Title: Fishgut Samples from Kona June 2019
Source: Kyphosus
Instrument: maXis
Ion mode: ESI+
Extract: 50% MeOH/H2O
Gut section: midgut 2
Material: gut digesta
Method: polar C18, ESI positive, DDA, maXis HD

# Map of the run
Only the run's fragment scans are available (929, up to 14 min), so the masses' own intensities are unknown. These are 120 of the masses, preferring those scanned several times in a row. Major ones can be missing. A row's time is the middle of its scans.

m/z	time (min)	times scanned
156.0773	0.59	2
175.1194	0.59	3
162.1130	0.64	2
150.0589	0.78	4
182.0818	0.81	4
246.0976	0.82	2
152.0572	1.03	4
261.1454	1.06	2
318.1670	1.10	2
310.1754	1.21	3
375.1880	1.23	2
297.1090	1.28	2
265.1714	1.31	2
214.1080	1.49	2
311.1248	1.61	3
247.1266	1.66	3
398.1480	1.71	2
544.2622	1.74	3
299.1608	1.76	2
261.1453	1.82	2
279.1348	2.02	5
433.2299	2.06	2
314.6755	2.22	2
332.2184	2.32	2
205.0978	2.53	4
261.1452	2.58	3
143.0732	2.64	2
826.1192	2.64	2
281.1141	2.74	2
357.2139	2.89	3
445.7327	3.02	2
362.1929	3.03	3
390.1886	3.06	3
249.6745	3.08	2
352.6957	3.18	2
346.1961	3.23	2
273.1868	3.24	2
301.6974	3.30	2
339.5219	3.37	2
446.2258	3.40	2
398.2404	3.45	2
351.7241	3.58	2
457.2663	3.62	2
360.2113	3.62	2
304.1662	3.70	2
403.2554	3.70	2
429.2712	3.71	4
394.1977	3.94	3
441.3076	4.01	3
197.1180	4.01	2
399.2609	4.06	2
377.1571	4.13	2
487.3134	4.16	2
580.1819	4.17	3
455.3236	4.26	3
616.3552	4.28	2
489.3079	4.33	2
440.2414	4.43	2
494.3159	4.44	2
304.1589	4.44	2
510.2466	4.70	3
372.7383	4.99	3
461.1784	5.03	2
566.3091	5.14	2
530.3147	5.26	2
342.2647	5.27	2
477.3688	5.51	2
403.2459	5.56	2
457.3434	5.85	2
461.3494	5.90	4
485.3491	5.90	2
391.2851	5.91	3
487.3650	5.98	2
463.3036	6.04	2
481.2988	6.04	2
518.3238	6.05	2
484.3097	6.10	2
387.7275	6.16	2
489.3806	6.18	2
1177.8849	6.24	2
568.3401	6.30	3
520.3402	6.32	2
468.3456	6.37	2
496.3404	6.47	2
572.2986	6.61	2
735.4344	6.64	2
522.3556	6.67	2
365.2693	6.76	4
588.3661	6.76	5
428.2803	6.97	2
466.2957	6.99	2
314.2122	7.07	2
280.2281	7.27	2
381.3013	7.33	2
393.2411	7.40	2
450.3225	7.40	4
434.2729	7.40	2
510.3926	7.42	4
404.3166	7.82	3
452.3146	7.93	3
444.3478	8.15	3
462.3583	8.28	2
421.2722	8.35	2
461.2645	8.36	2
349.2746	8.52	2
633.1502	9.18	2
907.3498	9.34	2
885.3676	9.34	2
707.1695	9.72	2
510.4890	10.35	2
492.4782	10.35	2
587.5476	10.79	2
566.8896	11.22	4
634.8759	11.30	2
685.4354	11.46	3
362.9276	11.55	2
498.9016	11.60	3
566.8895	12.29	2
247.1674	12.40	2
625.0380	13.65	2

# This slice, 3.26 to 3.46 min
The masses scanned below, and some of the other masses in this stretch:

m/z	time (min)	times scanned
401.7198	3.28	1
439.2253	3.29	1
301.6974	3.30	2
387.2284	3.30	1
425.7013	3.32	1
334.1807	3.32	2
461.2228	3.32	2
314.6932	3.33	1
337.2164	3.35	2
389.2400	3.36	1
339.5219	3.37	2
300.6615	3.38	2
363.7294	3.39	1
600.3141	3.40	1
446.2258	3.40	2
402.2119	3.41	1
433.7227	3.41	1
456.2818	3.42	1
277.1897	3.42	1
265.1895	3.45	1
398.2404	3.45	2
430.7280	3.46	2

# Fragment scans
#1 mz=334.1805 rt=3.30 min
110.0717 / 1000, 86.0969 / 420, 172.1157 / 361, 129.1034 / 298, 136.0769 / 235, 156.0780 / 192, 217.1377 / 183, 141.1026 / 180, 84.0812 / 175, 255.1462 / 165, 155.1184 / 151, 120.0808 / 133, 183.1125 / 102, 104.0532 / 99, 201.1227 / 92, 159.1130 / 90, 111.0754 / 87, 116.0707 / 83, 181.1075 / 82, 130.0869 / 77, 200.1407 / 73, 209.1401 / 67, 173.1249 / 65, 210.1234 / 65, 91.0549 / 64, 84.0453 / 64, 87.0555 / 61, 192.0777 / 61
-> Ion C14H28N3O4S+, likely [M+H]+ of C14H27N3O4S; structure open. This scan alone may not settle the call. Confidence 0.84.
Peak formulas, by exact mass: 84.0453 = C4H6NO+; 84.0812 = C5H10N+; 86.0969 = C5H12N+; 87.0555 = C3H7N2O+; 91.0549 = C7H7+; 104.0532 = C4H10NS+; 110.0717 = C5H8N3+; 116.0707 = C5H10NO2+; 120.0808 = C8H10N+; 129.1034 = C6H13N2O+; 130.0869 = C6H12NO2+; 136.0769 = C8H10NO+; 141.1026 = C7H13N2O+; 155.1184 = C8H15N2O+; 156.0780 = C6H10N3O2+; 159.1130 = C7H15N2O2+; 172.1157 = C9H18NS+; 183.1125 = C9H15N2O2+; 200.1407 = C9H18N3O2+; 210.1234 = C10H16N3O2+; 217.1377 = C10H21N2OS+; 255.1462 = C13H21NO4+•
Ranked candidates for C14H27N3O4S [M+H]+: Ala-Ile-Met, CCC(C)C(NC(=O)C(C)N)C(=O)NC(CCSC)C(=O)O, p=0.26; Ala-Leu-Met, CSCCC(NC(=O)C(CC(C)C)NC(=O)C(C)N)C(=O)O, p=0.07; none of these, p=0.67

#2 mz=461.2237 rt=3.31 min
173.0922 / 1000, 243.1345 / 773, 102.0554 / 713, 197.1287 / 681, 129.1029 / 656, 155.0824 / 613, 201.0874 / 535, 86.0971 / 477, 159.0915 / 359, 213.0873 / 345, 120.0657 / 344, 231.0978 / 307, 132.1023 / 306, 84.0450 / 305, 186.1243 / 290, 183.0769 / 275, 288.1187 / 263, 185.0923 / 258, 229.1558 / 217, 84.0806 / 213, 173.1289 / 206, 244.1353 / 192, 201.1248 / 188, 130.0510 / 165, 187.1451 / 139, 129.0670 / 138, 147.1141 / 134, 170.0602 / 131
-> Ion C19H33N4O9+, likely [M+H]+ of C19H32N4O9; structure open. Confidence 0.91.
Peak formulas, by exact mass: 84.0450 = C4H6NO+; 84.0806 = C5H10N+; 86.0971 = C5H12N+; 102.0554 = C4H8NO2+; 120.0657 = C4H10NO3+; 129.0670 = C5H9N2O2+; 129.1029 = C6H13N2O+; 130.0510 = C5H8NO3+; 132.1023 = C6H14NO2+; 147.1141 = C6H15N2O2+; 155.0824 = C7H11N2O2+; 159.0915 = C10H11N2+; 170.0602 = C11H8NO+; 173.0922 = C7H13N2O3+; 173.1289 = C8H17N2O2+; 183.0769 = C8H11N2O3+; 185.0923 = C8H13N2O3+; 186.1243 = C8H16N3O2+; 187.1451 = C9H19N2O2+; 197.1287 = C10H17N2O2+; 201.0874 = C8H13N2O4+; 201.1248 = C9H17N2O3+; 213.0873 = C9H13N2O4+; 229.1558 = C11H21N2O3+; 231.0978 = C9H15N2O5+; 243.1345 = C11H19N2O4+; 288.1187 = C11H18N3O6+

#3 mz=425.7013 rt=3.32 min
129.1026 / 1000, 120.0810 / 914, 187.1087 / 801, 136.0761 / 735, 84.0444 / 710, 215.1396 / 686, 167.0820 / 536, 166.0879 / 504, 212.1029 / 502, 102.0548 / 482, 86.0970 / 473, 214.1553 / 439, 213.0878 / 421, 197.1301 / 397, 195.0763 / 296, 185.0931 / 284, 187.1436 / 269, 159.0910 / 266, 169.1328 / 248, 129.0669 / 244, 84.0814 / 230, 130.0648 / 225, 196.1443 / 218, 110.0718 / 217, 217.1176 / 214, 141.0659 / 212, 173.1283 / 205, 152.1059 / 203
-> Fragments with one fitting formula: 141.0659 C6H9N2O2+, 130.0648 C9H8N+, 120.0810 C8H10N+, 102.0548 C4H8NO2+, 86.0970 C5H12N+, 84.0814 C5H10N+, 84.0444 C4H6NO+. Commonly read as 130.0648 (indole methylene), 120.0810 (phenylalanine immonium), 86.0970 (leucine or isoleucine immonium), though other structures fit.

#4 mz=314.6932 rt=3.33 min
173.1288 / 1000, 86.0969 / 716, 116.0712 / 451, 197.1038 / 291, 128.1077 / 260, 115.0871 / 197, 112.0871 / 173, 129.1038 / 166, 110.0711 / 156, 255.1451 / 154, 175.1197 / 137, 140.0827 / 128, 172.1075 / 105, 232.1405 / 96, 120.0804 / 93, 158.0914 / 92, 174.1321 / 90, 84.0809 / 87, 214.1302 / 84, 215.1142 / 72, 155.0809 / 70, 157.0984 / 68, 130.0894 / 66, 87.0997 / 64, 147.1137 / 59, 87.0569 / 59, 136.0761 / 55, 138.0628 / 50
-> Fragments with one fitting formula: 112.0871 C5H10N3+, 110.0711 C5H8N3+, 86.0969 C5H12N+, 84.0809 C5H10N+. Commonly read as 110.0711 (histidine immonium), 86.0969 (leucine or isoleucine immonium), though other structures fit.

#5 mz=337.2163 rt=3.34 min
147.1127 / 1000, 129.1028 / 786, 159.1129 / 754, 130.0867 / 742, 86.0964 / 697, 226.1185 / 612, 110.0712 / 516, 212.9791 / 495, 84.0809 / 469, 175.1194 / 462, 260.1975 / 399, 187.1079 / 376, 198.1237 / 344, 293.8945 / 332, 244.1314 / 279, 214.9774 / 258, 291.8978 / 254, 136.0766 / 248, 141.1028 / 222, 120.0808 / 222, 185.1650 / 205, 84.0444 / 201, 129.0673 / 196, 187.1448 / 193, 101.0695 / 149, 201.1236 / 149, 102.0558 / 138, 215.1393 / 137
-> Fragments with one fitting formula: 147.1127 C6H15N2O2+, 136.0766 C8H10NO+, 130.0867 C6H12NO2+, 129.1028 C6H13N2O+, 120.0808 C8H10N+, 110.0712 C5H8N3+, 102.0558 C4H8NO2+, 86.0964 C5H12N+, 84.0809 C5H10N+, 84.0444 C4H6NO+. Commonly read as 136.0766 (tyrosine immonium), 120.0808 (phenylalanine immonium), 110.0712 (histidine immonium), though other structures fit.

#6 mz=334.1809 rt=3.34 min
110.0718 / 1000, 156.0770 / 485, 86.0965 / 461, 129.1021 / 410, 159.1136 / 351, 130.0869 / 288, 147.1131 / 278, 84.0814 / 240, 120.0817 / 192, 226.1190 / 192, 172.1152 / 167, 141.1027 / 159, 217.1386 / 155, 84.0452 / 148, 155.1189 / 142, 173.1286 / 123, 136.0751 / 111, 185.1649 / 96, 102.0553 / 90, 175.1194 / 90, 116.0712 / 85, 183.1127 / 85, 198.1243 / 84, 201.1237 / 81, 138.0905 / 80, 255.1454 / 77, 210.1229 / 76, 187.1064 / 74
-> Ion C14H28N3O4S+, likely [M+H]+ of C14H27N3O4S; structure open. This scan alone may not settle the call. Confidence 0.83.
Peak formulas, by exact mass: 84.0452 = C4H6NO+; 84.0814 = C5H10N+; 86.0965 = C5H12N+; 102.0553 = C4H8NO2+; 110.0718 = C5H8N3+; 116.0712 = C5H10NO2+; 120.0817 = C8H10N+; 129.1021 = C6H13N2O+; 130.0869 = C6H12NO2+; 141.1027 = C7H13N2O+; 147.1131 = C6H15N2O2+; 155.1189 = C8H15N2O+; 156.0770 = C6H10N3O2+; 159.1136 = C7H15N2O2+; 172.1152 = C9H18NS+; 173.1286 = C8H17N2O2+; 183.1127 = C9H15N2O2+; 185.1649 = C10H21N2O+; 198.1243 = C9H16N3O2+; 201.1237 = C9H17N2O3+; 217.1386 = C10H21N2OS+; 226.1190 = C10H16N3O3+
Ranked candidates for C14H27N3O4S [M+H]+: Ala-Ile-Met, CCC(C)C(NC(=O)C(C)N)C(=O)NC(CCSC)C(=O)O, p=0.26; Ala-Leu-Met, CSCCC(NC(=O)C(CC(C)C)NC(=O)C(C)N)C(=O)O, p=0.07; none of these, p=0.67

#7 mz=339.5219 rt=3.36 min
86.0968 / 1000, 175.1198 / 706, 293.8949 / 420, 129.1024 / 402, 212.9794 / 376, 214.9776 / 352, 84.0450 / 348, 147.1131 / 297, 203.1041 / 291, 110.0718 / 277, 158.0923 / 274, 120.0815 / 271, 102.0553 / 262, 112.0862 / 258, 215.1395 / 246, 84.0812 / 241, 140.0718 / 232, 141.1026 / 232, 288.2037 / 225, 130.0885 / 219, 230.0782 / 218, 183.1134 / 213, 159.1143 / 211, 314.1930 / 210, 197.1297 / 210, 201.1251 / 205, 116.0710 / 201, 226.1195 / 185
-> Fragments with one fitting formula: 120.0815 C8H10N+, 116.0710 C5H10NO2+, 102.0553 C4H8NO2+, 86.0968 C5H12N+, 84.0812 C5H10N+, 84.0450 C4H6NO+. Commonly read as 120.0815 (phenylalanine immonium), 84.0812 (lysine or pipecolate immonium), 84.0450 (glutamate or glutamine fragment), though other structures fit.

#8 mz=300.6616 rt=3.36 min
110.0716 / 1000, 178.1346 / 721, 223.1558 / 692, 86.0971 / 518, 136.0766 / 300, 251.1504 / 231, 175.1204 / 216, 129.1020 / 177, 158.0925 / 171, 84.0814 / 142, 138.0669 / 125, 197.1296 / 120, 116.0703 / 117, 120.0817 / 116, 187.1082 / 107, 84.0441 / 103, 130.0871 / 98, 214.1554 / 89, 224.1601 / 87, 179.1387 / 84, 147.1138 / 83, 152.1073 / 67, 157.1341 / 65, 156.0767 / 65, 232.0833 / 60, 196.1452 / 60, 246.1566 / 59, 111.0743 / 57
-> Fragments with one fitting formula: 86.0971 C5H12N+, 84.0814 C5H10N+, 84.0441 C4H6NO+. Commonly read as 86.0971 (leucine or isoleucine immonium), though other structures fit.

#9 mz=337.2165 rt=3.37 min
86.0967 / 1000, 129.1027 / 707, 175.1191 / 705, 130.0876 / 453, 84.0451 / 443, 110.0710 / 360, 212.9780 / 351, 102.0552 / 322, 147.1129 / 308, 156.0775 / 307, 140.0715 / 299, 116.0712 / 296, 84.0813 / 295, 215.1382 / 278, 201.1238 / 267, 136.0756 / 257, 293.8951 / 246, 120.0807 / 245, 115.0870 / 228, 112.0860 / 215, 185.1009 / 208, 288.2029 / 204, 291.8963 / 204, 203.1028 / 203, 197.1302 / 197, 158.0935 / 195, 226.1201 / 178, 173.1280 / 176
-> Fragments with one fitting formula: 147.1129 C6H15N2O2+, 129.1027 C6H13N2O+, 120.0807 C8H10N+, 116.0712 C5H10NO2+, 115.0870 C5H11N2O+, 110.0710 C5H8N3+, 102.0552 C4H8NO2+, 86.0967 C5H12N+, 84.0813 C5H10N+, 84.0451 C4H6NO+. Commonly read as 120.0807 (phenylalanine immonium), 110.0710 (histidine immonium), 86.0967 (leucine or isoleucine immonium), though other structures fit.

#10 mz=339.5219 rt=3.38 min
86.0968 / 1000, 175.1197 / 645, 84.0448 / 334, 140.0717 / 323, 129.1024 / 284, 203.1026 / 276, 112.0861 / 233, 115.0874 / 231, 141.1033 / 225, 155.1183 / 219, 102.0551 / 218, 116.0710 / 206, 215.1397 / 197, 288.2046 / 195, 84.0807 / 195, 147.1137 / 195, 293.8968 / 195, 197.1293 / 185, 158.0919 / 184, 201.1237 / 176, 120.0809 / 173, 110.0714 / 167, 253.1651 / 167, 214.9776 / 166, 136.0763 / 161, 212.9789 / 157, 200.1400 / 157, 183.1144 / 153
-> Fragments with one fitting formula: 136.0763 C8H10NO+, 120.0809 C8H10N+, 116.0710 C5H10NO2+, 115.0874 C5H11N2O+, 110.0714 C5H8N3+, 102.0551 C4H8NO2+, 86.0968 C5H12N+, 84.0807 C5H10N+, 84.0448 C4H6NO+. Commonly read as 136.0763 (tyrosine immonium), 120.0809 (phenylalanine immonium), 110.0714 (histidine immonium), though other structures fit.

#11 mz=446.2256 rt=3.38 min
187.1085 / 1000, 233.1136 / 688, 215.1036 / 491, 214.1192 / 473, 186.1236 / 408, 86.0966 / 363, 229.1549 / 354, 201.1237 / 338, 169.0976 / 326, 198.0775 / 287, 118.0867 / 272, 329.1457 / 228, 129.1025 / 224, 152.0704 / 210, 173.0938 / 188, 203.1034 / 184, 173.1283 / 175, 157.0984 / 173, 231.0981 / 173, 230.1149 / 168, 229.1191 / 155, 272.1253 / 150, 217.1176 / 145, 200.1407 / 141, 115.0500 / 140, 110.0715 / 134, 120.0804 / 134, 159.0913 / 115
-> Ion C18H32N5O8+, likely [M+H]+ of C18H31N5O8; structure open. Confidence 0.90.
Peak formulas, by exact mass: 86.0966 = C5H12N+; 110.0715 = C5H8N3+; 115.0500 = C4H7N2O2+; 118.0867 = C5H12NO2+; 120.0804 = C8H10N+; 129.1025 = C6H13N2O+; 152.0704 = C8H10NO2+; 157.0984 = C7H13N2O2+; 159.0913 = C10H11N2+; 169.0976 = C8H13N2O2+; 173.1283 = C8H17N2O2+; 186.1236 = C8H16N3O2+; 187.1085 = C8H15N2O3+; 200.1407 = C9H18N3O2+; 201.1237 = C9H17N2O3+; 203.1034 = C8H15N2O4+; 214.1192 = C9H16N3O3+; 215.1036 = C9H15N2O4+; 229.1191 = C10H17N2O4+; 229.1549 = C11H21N2O3+; 230.1149 = C9H16N3O4+; 231.0981 = C9H15N2O5+; 233.1136 = C9H17N2O5+; 272.1253 = C11H18N3O5+; 329.1457 = C13H21N4O6+
Ranked candidates for C18H31N5O8 [M+H]+: CC(C)C(NC(=O)C(CC(=O)O)NC(=O)C(NC(=O)CNC(=O)CN)C(C)C)C(=O)O (in silico), p=0.07; CC(C)C(NC(=O)C(CC(=O)O)NC(=O)C(NC(=O)C(N)CC(N)=O)C(C)C)C(=O)O (in silico), p=0.03; none of these, p=0.90

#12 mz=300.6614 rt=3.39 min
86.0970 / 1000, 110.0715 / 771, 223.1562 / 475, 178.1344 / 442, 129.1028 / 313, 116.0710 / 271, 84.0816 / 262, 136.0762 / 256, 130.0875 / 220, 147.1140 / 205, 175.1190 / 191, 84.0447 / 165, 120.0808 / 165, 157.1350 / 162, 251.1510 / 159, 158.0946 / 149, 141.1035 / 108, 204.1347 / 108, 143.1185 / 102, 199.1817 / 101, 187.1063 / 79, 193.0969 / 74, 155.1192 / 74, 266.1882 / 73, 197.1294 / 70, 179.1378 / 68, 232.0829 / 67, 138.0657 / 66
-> Fragments with one fitting formula: 86.0970 C5H12N+, 84.0816 C5H10N+, 84.0447 C4H6NO+. Commonly read as 86.0970 (leucine or isoleucine immonium), 84.0816 (lysine or pipecolate immonium), 84.0447 (glutamate or glutamine fragment), though other structures fit.

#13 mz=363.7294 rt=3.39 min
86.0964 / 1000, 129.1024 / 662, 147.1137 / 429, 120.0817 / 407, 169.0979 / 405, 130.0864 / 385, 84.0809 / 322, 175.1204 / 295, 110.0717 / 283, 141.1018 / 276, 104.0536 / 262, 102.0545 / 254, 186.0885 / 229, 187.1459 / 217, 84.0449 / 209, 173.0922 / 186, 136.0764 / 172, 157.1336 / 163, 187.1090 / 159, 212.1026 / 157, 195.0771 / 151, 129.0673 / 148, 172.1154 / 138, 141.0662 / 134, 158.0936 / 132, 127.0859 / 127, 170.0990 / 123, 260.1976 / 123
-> Fragments with one fitting formula: 141.0662 C6H9N2O2+, 136.0764 C8H10NO+, 120.0817 C8H10N+, 102.0545 C4H8NO2+, 86.0964 C5H12N+, 84.0809 C5H10N+, 84.0449 C4H6NO+. Commonly read as 136.0764 (tyrosine immonium), 120.0817 (phenylalanine immonium), 86.0964 (leucine or isoleucine immonium), though other structures fit.

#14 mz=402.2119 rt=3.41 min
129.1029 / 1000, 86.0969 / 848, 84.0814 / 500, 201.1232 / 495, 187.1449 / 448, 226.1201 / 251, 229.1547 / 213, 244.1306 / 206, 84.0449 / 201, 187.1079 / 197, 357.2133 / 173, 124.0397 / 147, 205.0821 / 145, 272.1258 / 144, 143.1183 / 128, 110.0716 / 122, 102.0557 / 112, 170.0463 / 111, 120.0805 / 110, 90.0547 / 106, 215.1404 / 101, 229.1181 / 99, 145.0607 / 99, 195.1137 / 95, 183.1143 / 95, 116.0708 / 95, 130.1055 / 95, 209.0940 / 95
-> Fragments with one fitting formula: 145.0607 C5H9N2O3+, 129.1029 C6H13N2O+, 120.0805 C8H10N+, 116.0708 C5H10NO2+, 110.0716 C5H8N3+, 102.0557 C4H8NO2+, 90.0547 C3H8NO2+, 86.0969 C5H12N+, 84.0814 C5H10N+, 84.0449 C4H6NO+. Commonly read as 86.0969 (leucine or isoleucine immonium), 84.0814 (lysine or pipecolate immonium), 84.0449 (glutamate or glutamine fragment), though other structures fit.

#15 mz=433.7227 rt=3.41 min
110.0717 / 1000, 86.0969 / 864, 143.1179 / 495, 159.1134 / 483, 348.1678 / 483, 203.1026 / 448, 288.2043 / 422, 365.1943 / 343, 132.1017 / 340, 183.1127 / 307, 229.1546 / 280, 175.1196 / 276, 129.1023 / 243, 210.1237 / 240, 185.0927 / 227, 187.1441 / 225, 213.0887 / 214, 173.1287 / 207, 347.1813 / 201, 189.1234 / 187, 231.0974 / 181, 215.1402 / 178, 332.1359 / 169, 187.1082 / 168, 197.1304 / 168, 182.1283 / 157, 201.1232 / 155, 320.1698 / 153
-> Fragments with one fitting formula: 159.1134 C7H15N2O2+, 110.0717 C5H8N3+, 86.0969 C5H12N+. Commonly read as 110.0717 (histidine immonium), 86.0969 (leucine or isoleucine immonium), though other structures fit.

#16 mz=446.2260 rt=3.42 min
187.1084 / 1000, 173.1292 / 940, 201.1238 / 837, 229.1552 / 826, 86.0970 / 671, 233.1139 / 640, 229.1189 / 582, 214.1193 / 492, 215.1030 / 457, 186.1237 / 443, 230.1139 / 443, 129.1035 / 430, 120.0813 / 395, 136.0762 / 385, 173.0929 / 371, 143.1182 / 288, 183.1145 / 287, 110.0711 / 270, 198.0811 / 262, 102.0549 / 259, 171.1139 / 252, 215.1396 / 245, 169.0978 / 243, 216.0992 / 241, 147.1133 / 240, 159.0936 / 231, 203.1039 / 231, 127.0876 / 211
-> Ion C18H32N5O8+, likely [M+H]+ of C18H31N5O8; structure open. This scan alone may not settle the call. Confidence 0.84.
Peak formulas, by exact mass: 86.0970 = C5H12N+; 102.0549 = C4H8NO2+; 110.0711 = C5H8N3+; 120.0813 = C8H10N+; 127.0876 = C6H11N2O+; 129.1035 = C6H13N2O+; 136.0762 = C8H10NO+; 143.1182 = C7H15N2O+; 147.1133 = C6H15N2O2+; 169.0978 = C8H13N2O2+; 171.1139 = C8H15N2O2+; 173.0929 = C7H13N2O3+; 173.1292 = C8H17N2O2+; 186.1237 = C8H16N3O2+; 187.1084 = C8H15N2O3+; 201.1238 = C9H17N2O3+; 203.1039 = C8H15N2O4+; 214.1193 = C9H16N3O3+; 215.1030 = C9H15N2O4+; 215.1396 = C10H19N2O3+; 216.0992 = C8H14N3O4+; 229.1189 = C10H17N2O4+; 229.1552 = C11H21N2O3+; 230.1139 = C9H16N3O4+; 233.1139 = C9H17N2O5+

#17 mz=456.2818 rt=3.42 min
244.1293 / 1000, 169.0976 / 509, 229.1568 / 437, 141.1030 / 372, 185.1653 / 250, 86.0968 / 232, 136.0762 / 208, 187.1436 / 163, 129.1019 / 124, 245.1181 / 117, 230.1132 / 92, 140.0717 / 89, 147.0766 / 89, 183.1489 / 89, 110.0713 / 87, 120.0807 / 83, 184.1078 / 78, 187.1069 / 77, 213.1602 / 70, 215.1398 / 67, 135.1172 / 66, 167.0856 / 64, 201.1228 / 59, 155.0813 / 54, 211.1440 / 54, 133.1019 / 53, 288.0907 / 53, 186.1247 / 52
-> Ion C21H38N5O6+, likely [M+H]+ of C21H37N5O6; structure open. Confidence 0.71.
Peak formulas, by exact mass: 86.0968 = C5H12N+; 110.0713 = C5H8N3+; 120.0807 = C8H10N+; 129.1019 = C6H13N2O+; 133.1019 = C10H13+; 135.1172 = C10H15+; 136.0762 = C8H10NO+; 140.0717 = C7H10NO2+; 141.1030 = C7H13N2O+; 147.0766 = C5H11N2O3+; 155.0813 = C7H11N2O2+; 167.0856 = C13H11+; 169.0976 = C8H13N2O2+; 183.1489 = C10H19N2O+; 184.1078 = C8H14N3O2+; 185.1653 = C10H21N2O+; 186.1247 = C8H16N3O2+; 211.1440 = C11H19N2O2+; 213.1602 = C11H21N2O2+; 215.1398 = C10H19N2O3+; 230.1132 = C9H16N3O4+; 244.1293 = C10H18N3O4+; 245.1181 = C15H17O3+

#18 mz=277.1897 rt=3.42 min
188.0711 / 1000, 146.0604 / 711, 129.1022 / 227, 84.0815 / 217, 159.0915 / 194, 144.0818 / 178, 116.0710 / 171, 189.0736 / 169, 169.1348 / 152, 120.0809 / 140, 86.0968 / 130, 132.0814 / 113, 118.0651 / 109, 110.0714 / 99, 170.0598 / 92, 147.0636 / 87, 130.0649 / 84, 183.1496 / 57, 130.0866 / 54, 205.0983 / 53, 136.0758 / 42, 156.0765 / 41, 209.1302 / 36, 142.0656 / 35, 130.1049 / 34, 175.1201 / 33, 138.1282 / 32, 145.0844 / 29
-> Fragments with one fitting formula: 169.1348 C9H17N2O+, 159.0915 C10H11N2+, 132.0814 C9H10N+, 130.0649 C9H8N+, 120.0809 C8H10N+, 118.0651 C8H8N+, 116.0710 C5H10NO2+, 86.0968 C5H12N+, 84.0815 C5H10N+. Commonly read as 159.0915 (tryptophan immonium), 84.0815 (lysine or pipecolate immonium), though other structures fit.

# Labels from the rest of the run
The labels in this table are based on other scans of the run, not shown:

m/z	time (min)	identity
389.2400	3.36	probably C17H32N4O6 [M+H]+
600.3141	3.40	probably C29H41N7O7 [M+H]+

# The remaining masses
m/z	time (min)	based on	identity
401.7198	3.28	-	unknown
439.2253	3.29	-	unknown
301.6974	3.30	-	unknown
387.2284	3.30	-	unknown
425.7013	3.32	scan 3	unknown
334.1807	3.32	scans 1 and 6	probably C14H27N3O4S [M+H]+
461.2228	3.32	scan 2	probably C19H32N4O9 [M+H]+
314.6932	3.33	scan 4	unknown
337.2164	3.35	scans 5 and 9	unknown
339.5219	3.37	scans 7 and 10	unknown
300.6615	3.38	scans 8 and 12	unknown
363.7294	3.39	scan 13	unknown
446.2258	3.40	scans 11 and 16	probably C18H31N5O8 [M+H]+
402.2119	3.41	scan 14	unknown
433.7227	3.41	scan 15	unknown
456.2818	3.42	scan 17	probably C21H37N5O6 [M+H]+
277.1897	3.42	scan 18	unknown
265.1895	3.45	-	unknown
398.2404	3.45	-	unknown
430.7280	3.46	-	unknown